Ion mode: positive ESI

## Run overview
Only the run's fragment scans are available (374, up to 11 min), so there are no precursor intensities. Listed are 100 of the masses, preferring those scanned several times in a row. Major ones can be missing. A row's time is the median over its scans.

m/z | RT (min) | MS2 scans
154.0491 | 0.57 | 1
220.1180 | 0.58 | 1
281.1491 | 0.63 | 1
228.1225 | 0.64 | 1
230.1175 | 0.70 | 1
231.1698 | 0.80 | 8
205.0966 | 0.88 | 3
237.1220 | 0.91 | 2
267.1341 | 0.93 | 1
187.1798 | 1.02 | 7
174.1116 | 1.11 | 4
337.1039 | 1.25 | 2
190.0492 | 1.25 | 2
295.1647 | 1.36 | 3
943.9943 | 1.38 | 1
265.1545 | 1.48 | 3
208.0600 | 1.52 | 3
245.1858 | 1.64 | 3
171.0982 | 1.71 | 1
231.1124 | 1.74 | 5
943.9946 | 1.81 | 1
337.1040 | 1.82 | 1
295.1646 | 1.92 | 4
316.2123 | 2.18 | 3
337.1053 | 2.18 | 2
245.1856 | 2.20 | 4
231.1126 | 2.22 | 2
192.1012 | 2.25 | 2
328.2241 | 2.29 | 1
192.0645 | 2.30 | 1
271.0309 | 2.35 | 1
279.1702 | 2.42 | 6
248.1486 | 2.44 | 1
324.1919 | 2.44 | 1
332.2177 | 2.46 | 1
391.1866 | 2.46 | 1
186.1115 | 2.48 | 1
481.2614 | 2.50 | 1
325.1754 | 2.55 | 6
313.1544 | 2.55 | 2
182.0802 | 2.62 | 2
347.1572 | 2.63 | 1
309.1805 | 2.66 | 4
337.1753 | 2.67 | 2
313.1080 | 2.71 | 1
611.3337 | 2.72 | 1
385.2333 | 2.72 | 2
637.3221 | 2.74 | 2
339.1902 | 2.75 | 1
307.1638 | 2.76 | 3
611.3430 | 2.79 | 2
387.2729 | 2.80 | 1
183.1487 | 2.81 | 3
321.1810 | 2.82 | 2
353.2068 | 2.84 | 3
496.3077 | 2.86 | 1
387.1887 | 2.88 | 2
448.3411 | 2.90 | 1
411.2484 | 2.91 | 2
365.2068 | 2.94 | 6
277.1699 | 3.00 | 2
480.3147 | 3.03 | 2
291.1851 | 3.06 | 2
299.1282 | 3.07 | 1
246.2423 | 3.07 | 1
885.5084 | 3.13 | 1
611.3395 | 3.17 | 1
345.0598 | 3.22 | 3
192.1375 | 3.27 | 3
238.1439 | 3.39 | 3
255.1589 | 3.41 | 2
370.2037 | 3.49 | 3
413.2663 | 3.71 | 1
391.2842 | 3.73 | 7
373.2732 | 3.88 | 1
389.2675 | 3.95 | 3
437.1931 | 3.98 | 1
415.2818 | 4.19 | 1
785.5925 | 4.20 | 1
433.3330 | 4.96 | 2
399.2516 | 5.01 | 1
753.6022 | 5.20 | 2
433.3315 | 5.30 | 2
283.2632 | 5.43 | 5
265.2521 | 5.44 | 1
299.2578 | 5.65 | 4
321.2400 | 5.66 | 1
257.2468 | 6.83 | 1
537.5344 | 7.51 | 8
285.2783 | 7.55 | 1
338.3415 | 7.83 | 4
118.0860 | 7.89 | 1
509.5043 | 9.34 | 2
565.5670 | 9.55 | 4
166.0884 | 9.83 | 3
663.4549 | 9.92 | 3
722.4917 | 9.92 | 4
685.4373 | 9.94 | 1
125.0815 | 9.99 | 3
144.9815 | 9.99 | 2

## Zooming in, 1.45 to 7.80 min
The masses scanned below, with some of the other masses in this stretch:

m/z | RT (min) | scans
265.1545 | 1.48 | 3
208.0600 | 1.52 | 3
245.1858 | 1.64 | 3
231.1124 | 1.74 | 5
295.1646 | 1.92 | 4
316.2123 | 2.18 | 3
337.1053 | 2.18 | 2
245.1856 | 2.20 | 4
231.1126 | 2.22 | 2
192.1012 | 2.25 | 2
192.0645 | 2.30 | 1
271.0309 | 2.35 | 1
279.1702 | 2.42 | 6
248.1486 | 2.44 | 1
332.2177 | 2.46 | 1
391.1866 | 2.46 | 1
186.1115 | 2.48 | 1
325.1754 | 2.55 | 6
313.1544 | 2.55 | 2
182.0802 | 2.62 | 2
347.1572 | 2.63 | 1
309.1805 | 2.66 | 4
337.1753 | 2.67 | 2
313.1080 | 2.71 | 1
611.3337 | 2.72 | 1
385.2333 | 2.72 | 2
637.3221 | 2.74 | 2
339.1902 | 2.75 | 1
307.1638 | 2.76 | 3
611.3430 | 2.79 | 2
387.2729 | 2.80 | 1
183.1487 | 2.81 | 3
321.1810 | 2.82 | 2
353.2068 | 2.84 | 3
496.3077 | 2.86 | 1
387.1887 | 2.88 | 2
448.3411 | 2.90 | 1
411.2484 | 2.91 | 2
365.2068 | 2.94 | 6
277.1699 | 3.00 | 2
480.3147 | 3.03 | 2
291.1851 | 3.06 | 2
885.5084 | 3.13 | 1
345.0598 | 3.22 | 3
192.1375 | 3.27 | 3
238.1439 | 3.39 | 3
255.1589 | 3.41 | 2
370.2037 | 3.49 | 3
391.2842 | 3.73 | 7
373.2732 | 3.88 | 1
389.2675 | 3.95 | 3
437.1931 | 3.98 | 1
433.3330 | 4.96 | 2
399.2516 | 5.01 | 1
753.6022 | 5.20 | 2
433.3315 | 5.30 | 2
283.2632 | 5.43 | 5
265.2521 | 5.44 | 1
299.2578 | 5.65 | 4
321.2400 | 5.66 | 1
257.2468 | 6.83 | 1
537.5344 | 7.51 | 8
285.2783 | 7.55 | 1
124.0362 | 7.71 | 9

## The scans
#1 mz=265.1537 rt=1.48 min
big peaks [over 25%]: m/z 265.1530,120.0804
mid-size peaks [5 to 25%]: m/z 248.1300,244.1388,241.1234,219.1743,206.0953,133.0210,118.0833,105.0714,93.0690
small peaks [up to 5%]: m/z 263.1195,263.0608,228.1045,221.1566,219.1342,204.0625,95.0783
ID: [M+H]+ of C14H20N2O3; probably Phenylalanylvaline, CC(C)C(NC(=O)C(N)Cc1ccccc1)C(=O)O or a near isomer. This scan alone may not settle the call.
Assigned peaks: 93.0690 C7H9+; 120.0804 C8H10N+; 265.1530 C14H21N2O3+ (precursor)

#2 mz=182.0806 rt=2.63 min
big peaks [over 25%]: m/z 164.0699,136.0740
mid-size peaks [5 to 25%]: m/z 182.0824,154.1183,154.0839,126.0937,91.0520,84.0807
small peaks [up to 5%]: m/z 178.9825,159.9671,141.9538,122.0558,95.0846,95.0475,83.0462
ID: Likely formula C9H11NO3 ([M+H]+, ion C9H12NO3+). This scan alone may not settle the call.
Assigned peaks: 84.0807 C5H10N+ loss of C4H2O3; 95.0846 C7H11+ loss of C2HNO3; 164.0699 C9H10NO2+ loss of H2O; 182.0824 C9H12NO3+ (precursor)

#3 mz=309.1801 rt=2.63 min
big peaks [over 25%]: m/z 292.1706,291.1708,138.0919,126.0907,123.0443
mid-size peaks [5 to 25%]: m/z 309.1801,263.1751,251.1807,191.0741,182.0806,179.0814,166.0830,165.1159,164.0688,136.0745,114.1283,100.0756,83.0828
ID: Tentative composition C16H25N2O4+.
Assigned peaks: 100.0756 C5H10NO+; 114.1283 C7H16N+; 123.0443 C7H7O2+; 126.0907 C7H12NO+; 136.0745 C8H10NO+; 138.0919 C8H12NO+; 179.0814 C9H11N2O2+; 182.0806 C9H12NO3+; 263.1751 C15H23N2O2+ loss of CH2O2; 291.1708 C16H23N2O3+ loss of H2O; 309.1801 C16H25N2O4+ (precursor)

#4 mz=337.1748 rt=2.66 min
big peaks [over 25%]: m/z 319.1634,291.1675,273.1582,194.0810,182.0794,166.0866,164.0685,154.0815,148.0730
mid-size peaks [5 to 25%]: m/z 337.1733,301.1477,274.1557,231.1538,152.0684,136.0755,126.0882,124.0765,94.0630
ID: Likely formula C17H24N2O5 ([M+H]+, ion C17H25N2O5+). Likely class: Carboxylic acids and derivatives. This scan alone may not settle the call.
Assigned peaks: 124.0765 C7H10NO+; 136.0755 C8H10NO+; 166.0866 C9H12NO2+; 194.0810 C10H12NO3+; 273.1582 C16H21N2O2+ loss of CH2O2 + H2O; 319.1634 C17H23N2O4+ loss of H2O; 337.1733 C17H25N2O5+ (precursor)
Candidates for C17H24N2O5 [M+H]+, with the chance of each: CC(=O)NC(CC(C)C)C(=O)NC(Cc1ccc(O)cc1)C(=O)O (in silico): 7%; COC(=O)C(CC(C)C)NC(=O)C(Cc1ccc(O)cc1)NC=O: 5%; none of these: 88%

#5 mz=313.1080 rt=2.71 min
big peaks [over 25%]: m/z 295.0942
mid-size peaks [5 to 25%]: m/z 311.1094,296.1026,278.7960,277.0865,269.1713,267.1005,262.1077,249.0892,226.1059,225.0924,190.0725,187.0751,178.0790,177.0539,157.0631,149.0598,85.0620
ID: Likely formula C18H16O5 ([M+H]+, ion C18H17O5+).
Assigned peaks: 149.0598 C9H9O2+; 177.0539 C10H9O3+; 187.0751 C12H11O2+; 249.0892 C17H13O2+ loss of CH2O2 + H2O; 267.1005 C17H15O3+ loss of CH2O2; 277.0865 C18H13O3+ loss of 2 H2O; 295.0942 C18H15O4+ loss of H2O; 296.1026 C18H16O4+•

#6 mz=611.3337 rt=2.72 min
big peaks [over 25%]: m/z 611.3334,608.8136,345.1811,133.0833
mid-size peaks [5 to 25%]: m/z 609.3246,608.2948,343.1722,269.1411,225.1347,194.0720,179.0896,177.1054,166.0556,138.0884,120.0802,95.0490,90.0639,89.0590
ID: Fragments with one fitting formula: 120.0802 C8H10N+, 89.0590 C4H9O2+. Commonly read as 89.0590 (polyethylene glycol unit), though other structures fit.

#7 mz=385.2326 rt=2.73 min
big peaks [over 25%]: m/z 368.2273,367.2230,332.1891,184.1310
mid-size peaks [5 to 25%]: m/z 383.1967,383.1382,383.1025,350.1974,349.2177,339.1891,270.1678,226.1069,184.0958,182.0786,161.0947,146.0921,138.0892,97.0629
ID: Mass differences fit H2O to 367.2230, C2H6O to 339.1891.

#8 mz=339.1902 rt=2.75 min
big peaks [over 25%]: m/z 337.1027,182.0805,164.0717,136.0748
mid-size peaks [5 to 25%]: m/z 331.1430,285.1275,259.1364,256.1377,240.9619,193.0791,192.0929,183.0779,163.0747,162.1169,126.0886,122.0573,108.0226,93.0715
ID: Tentative composition C17H27N2O5+. This scan alone may not settle the call.

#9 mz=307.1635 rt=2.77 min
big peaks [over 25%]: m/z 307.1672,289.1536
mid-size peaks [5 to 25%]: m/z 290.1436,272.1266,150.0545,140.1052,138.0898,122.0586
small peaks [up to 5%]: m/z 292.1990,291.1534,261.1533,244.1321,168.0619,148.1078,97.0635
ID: Likely formula C16H22N2O4 ([M+H]+, ion C16H23N2O4+). This scan alone may not settle the call.
Assigned peaks: 150.0545 C8H8NO2+; 272.1266 C16H18NO3+ loss of H2O + NH3; 289.1536 C16H21N2O3+ loss of H2O; 307.1672 C16H23N2O4+ (precursor)

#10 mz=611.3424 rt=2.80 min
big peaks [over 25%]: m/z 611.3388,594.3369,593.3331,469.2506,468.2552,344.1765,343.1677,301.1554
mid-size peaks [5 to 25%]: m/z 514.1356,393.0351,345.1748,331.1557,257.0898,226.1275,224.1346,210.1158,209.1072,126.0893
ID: Likely formula C33H46N4O7 ([M+H]+, ion C33H47N4O7+). Likely class: Tetrapyrroles and derivatives. This scan alone may not settle the call.
Assigned peaks: 209.1072 C14H13N2+; 210.1158 C14H14N2+•; 226.1275 C8H20NO6+; 257.0898 C11H15NO6+•; 301.1554 C17H21N2O3+; 343.1677 C24H23O2+; 344.1765 C22H22N3O+; 345.1748 C14H25N4O6+; 468.2552 C31H34NO3+; 469.2506 C30H33N2O3+; 593.3331 C33H45N4O6+ loss of H2O; 611.3388 C33H47N4O7+ (precursor)
Candidates for C33H46N4O7 [M+H]+, with the chance of each: CCC1C(C=C2NC(Cc3[nH]c(CC4NC(=O)C(C(C)O)=C4C)c(C)c3CCC(=O)O)=C(CCC(=O)O)C2C)NC(=O)C1C: 6%; CC=C1C(O)NC(Cc2[nH]c(C=c3[nH]c(=C(O)C4NC(=O)C(C)C4CC)c(C)c3CCC(=O)O)c(CCC(=O)O)c2C)C1C: 4%; none of these: 90%

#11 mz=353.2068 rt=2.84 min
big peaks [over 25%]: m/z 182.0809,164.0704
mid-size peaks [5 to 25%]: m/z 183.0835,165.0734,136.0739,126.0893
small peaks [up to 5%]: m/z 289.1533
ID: Tentative composition C18H29N2O5+.
Assigned peaks: 164.0704 C9H10NO2+; 182.0809 C9H12NO3+

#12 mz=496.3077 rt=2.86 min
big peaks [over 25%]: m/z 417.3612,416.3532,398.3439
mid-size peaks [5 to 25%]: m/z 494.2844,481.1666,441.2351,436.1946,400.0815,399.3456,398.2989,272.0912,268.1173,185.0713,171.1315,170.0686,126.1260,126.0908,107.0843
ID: Tentative composition C27H46NO5S+. Likely class: Steroids and steroid derivatives.
Assigned peaks: 107.0843 C8H11+; 126.0908 C7H12NO+; 268.1173 C13H18NO5+; 398.3439 C27H44NO+ loss of H2O4S; 416.3532 C27H46NO2+ loss of SO3

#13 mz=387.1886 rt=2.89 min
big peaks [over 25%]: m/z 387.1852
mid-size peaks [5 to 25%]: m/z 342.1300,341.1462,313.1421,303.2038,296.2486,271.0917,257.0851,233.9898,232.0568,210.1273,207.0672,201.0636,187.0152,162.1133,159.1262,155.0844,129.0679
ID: Mass differences fit C2H7N to 342.1300, C2H6O to 341.1462.

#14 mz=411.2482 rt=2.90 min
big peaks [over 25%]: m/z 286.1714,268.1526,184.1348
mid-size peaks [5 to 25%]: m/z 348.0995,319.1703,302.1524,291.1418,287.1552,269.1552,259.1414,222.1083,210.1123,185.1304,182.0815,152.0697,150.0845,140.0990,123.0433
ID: Tentative composition C21H35N2O6+. This scan alone may not settle the call.

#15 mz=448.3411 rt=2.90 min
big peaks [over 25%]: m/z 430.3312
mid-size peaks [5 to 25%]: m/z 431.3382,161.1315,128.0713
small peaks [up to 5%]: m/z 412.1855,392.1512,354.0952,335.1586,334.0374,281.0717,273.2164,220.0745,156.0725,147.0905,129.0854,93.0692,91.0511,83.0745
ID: Tentative composition C27H46NO4+. Likely class: Steroids and steroid derivatives.
Assigned peaks: 93.0692 C7H9+; 128.0713 C6H10NO2+; 161.1315 C12H17+; 430.3312 C27H44NO3+ loss of H2O; 431.3382 C27H45NO3+•

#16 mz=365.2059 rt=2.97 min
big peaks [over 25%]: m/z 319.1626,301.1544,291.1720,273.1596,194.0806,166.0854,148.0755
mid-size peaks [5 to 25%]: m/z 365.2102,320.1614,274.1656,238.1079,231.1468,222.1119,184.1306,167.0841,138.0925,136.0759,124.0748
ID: Tentative composition C19H29N2O5+.
Assigned peaks: 124.0748 C7H10NO+; 136.0759 C8H10NO+; 148.0755 C9H10NO+; 166.0854 C9H12NO2+; 194.0806 C10H12NO3+; 222.1119 C12H16NO3+; 238.1079 C12H16NO4+; 273.1596 C16H21N2O2+ loss of C3H8O3; 291.1720 C16H23N2O3+ loss of C3H6O2; 301.1544 C17H21N2O3+; 320.1614 C18H24O5+•; 365.2102 C19H29N2O5+ (precursor)

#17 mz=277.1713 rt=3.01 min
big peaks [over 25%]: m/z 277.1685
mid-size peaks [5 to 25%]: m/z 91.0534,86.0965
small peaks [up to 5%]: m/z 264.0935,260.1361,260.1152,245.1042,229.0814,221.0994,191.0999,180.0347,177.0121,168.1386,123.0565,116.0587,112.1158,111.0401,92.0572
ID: Fragments with one fitting formula: 168.1386 C10H18NO+, 86.0965 C5H12N+. Commonly read as 86.0965 (leucine or isoleucine immonium), though other structures fit.

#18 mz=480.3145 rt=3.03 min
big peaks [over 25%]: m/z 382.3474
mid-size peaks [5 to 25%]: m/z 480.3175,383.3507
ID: Likely formula C27H45NO4S ([M+H]+, ion C27H46NO4S+). Likely class: Steroids and steroid derivatives.
Assigned peaks: 382.3474 C27H44N+ loss of H2O4S; 480.3175 C27H46NO4S+ (precursor)

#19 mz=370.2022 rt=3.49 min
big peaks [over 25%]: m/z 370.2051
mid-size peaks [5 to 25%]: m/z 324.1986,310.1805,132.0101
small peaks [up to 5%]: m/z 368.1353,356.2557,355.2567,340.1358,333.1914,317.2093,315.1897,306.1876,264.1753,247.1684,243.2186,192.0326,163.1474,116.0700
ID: Mass differences fit C2H4O2 to 310.1805, CH2O2 + H2O to 306.1876. Fragments with one fitting formula: 163.1474 C12H19+, 116.0700 C5H10NO2+.

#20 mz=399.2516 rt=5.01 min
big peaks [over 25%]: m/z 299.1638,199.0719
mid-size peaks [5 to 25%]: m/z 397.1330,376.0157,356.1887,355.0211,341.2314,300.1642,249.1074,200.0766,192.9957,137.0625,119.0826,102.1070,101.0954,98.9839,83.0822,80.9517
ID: Tentatively Tri(butoxyethyl)phosphate, CCCCOCCOP(=O)(OCCOCCCC)OCCOCCCC (C18H39O7P, [M+H]+). This ion alone may not settle the call.
Assigned peaks: 98.9839 H4O4P+; 101.0954 C6H13O+; 199.0719 C6H16O5P+

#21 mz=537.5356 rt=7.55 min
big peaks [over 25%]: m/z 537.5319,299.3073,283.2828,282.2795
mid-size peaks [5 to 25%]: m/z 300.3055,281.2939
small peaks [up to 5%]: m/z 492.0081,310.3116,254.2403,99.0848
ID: Tentatively N-[2-(hexadecanoylamino)ethyl]hexadecanamide, CCCCCCCCCCCCCCCC(=O)NCCNC(=O)CCCCCCCCCCCCCCC or a related isomer (C34H68N2O2, [M+H]+). Likely class: Fatty Acyls. This scan alone may not settle the call.
Assigned peaks: 281.2939 C18H37N2+; 282.2795 C18H36NO+; 299.3073 C18H39N2O+; 310.3116 C20H40NO+; 537.5319 C34H69N2O2+ (precursor)

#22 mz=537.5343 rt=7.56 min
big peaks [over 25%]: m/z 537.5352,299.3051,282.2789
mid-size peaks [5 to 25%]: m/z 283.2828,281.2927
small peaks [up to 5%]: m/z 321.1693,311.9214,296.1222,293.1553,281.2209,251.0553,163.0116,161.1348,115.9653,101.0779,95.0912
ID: Tentatively N-[2-(hexadecanoylamino)ethyl]hexadecanamide, CCCCCCCCCCCCCCCC(=O)NCCNC(=O)CCCCCCCCCCCCCCC or a related isomer (C34H68N2O2, [M+H]+). Likely class: Fatty Acyls. This scan alone may not settle the call.
Assigned peaks: 282.2789 C18H36NO+; 299.3051 C18H39N2O+; 537.5352 C34H69N2O2+ (precursor)

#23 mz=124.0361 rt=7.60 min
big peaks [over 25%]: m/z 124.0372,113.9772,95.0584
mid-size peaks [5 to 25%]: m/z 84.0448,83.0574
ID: Tentative composition C4H7NNaO2+. This scan alone may not settle the call.

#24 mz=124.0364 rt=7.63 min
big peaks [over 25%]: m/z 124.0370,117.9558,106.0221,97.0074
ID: Tentative composition C4H7NNaO2+. This scan alone may not settle the call.

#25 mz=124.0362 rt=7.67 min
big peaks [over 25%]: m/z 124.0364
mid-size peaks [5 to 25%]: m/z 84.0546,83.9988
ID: Tentative composition C4H7NNaO2+. This scan alone may not settle the call.

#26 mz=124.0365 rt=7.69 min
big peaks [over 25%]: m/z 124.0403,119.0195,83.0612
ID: Tentative composition C4H7NNaO2+. This scan alone may not settle the call.

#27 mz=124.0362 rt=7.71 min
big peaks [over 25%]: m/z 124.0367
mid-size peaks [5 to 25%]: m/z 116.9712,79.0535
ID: Tentative composition C4H7NNaO2+. This scan alone may not settle the call.

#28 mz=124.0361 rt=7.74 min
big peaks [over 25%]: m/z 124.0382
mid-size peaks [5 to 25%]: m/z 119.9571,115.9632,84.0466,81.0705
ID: Tentative composition C4H7NNaO2+. This scan alone may not settle the call.

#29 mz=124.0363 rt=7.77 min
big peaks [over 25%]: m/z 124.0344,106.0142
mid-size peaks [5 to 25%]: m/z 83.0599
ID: Tentative composition C4H7NNaO2+. This scan alone may not settle the call.

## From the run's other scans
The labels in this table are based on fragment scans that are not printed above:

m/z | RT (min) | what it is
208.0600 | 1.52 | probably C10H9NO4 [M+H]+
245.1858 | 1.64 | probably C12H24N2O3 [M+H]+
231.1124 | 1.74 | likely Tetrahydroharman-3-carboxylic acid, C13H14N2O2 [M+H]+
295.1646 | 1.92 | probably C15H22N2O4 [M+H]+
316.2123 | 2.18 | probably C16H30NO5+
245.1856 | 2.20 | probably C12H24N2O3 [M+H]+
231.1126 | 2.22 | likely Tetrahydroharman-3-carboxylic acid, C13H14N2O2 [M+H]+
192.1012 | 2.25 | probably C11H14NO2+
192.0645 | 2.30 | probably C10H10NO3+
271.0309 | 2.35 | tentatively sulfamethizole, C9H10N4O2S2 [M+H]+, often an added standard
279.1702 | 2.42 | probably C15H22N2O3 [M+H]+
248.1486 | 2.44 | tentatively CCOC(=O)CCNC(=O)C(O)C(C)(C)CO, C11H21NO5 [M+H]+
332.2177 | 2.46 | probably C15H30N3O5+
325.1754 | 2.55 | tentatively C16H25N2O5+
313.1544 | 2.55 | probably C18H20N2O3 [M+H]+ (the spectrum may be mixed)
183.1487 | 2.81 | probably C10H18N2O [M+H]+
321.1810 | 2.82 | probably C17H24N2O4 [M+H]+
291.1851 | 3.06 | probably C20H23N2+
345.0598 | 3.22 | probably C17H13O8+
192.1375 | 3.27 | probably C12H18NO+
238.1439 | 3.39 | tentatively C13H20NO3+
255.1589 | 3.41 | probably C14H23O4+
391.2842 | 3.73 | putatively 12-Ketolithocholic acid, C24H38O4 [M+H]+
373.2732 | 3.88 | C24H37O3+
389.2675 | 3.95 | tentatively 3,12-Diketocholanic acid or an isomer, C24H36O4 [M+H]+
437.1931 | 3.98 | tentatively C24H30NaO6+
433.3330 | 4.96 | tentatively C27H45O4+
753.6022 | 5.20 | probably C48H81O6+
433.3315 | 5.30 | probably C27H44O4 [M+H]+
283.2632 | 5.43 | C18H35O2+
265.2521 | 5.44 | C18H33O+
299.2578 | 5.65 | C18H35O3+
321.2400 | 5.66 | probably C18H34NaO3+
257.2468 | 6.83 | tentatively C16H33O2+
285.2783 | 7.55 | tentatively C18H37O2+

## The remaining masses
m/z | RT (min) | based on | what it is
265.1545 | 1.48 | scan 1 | likely Phenylalanylvaline or an isomer, C14H20N2O3 [M+H]+
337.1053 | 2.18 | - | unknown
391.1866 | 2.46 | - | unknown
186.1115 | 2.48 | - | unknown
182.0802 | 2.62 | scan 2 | probably C9H11NO3 [M+H]+
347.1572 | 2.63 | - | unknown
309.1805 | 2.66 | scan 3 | tentatively C16H25N2O4+
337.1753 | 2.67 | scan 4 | probably C17H24N2O5 [M+H]+
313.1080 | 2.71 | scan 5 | probably C18H16O5 [M+H]+
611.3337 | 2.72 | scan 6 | unknown
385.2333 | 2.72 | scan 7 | unknown
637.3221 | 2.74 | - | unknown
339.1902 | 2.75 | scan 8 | tentatively C17H27N2O5+
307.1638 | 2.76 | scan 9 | probably C16H22N2O4 [M+H]+
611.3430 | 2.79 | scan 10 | probably C33H46N4O7 [M+H]+
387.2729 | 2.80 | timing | probably [2M+Na]+ of the molecule that gives 183.1487 (C10H18N2O)
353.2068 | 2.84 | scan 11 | tentatively C18H29N2O5+
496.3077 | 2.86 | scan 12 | tentatively C27H46NO5S+
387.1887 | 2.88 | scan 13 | unknown
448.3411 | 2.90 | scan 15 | tentatively C27H46NO4+
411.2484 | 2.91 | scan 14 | tentatively C21H35N2O6+
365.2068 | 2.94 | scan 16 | tentatively C19H29N2O5+
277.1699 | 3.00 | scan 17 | unknown
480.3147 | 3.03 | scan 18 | probably C27H45NO4S [M+H]+
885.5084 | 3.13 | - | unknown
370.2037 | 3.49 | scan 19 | unknown
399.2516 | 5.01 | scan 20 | tentatively Tri(butoxyethyl)phosphate, C18H39O7P [M+H]+, usually a lab contaminant
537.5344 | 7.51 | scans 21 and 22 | tentatively N-[2-(hexadecanoylamino)ethyl]hexadecanamide or an isomer, C34H68N2O2 [M+H]+, usually a lab contaminant
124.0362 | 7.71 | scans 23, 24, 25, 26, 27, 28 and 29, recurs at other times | tentatively C4H7NNaO2+ (perhaps background, or a peak's tail)

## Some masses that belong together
- At 2.81 min, 2 masses probably come from one molecule, C10H18N2O: 183.1487 [M+H]+ and 387.2729 [2M+Na]+.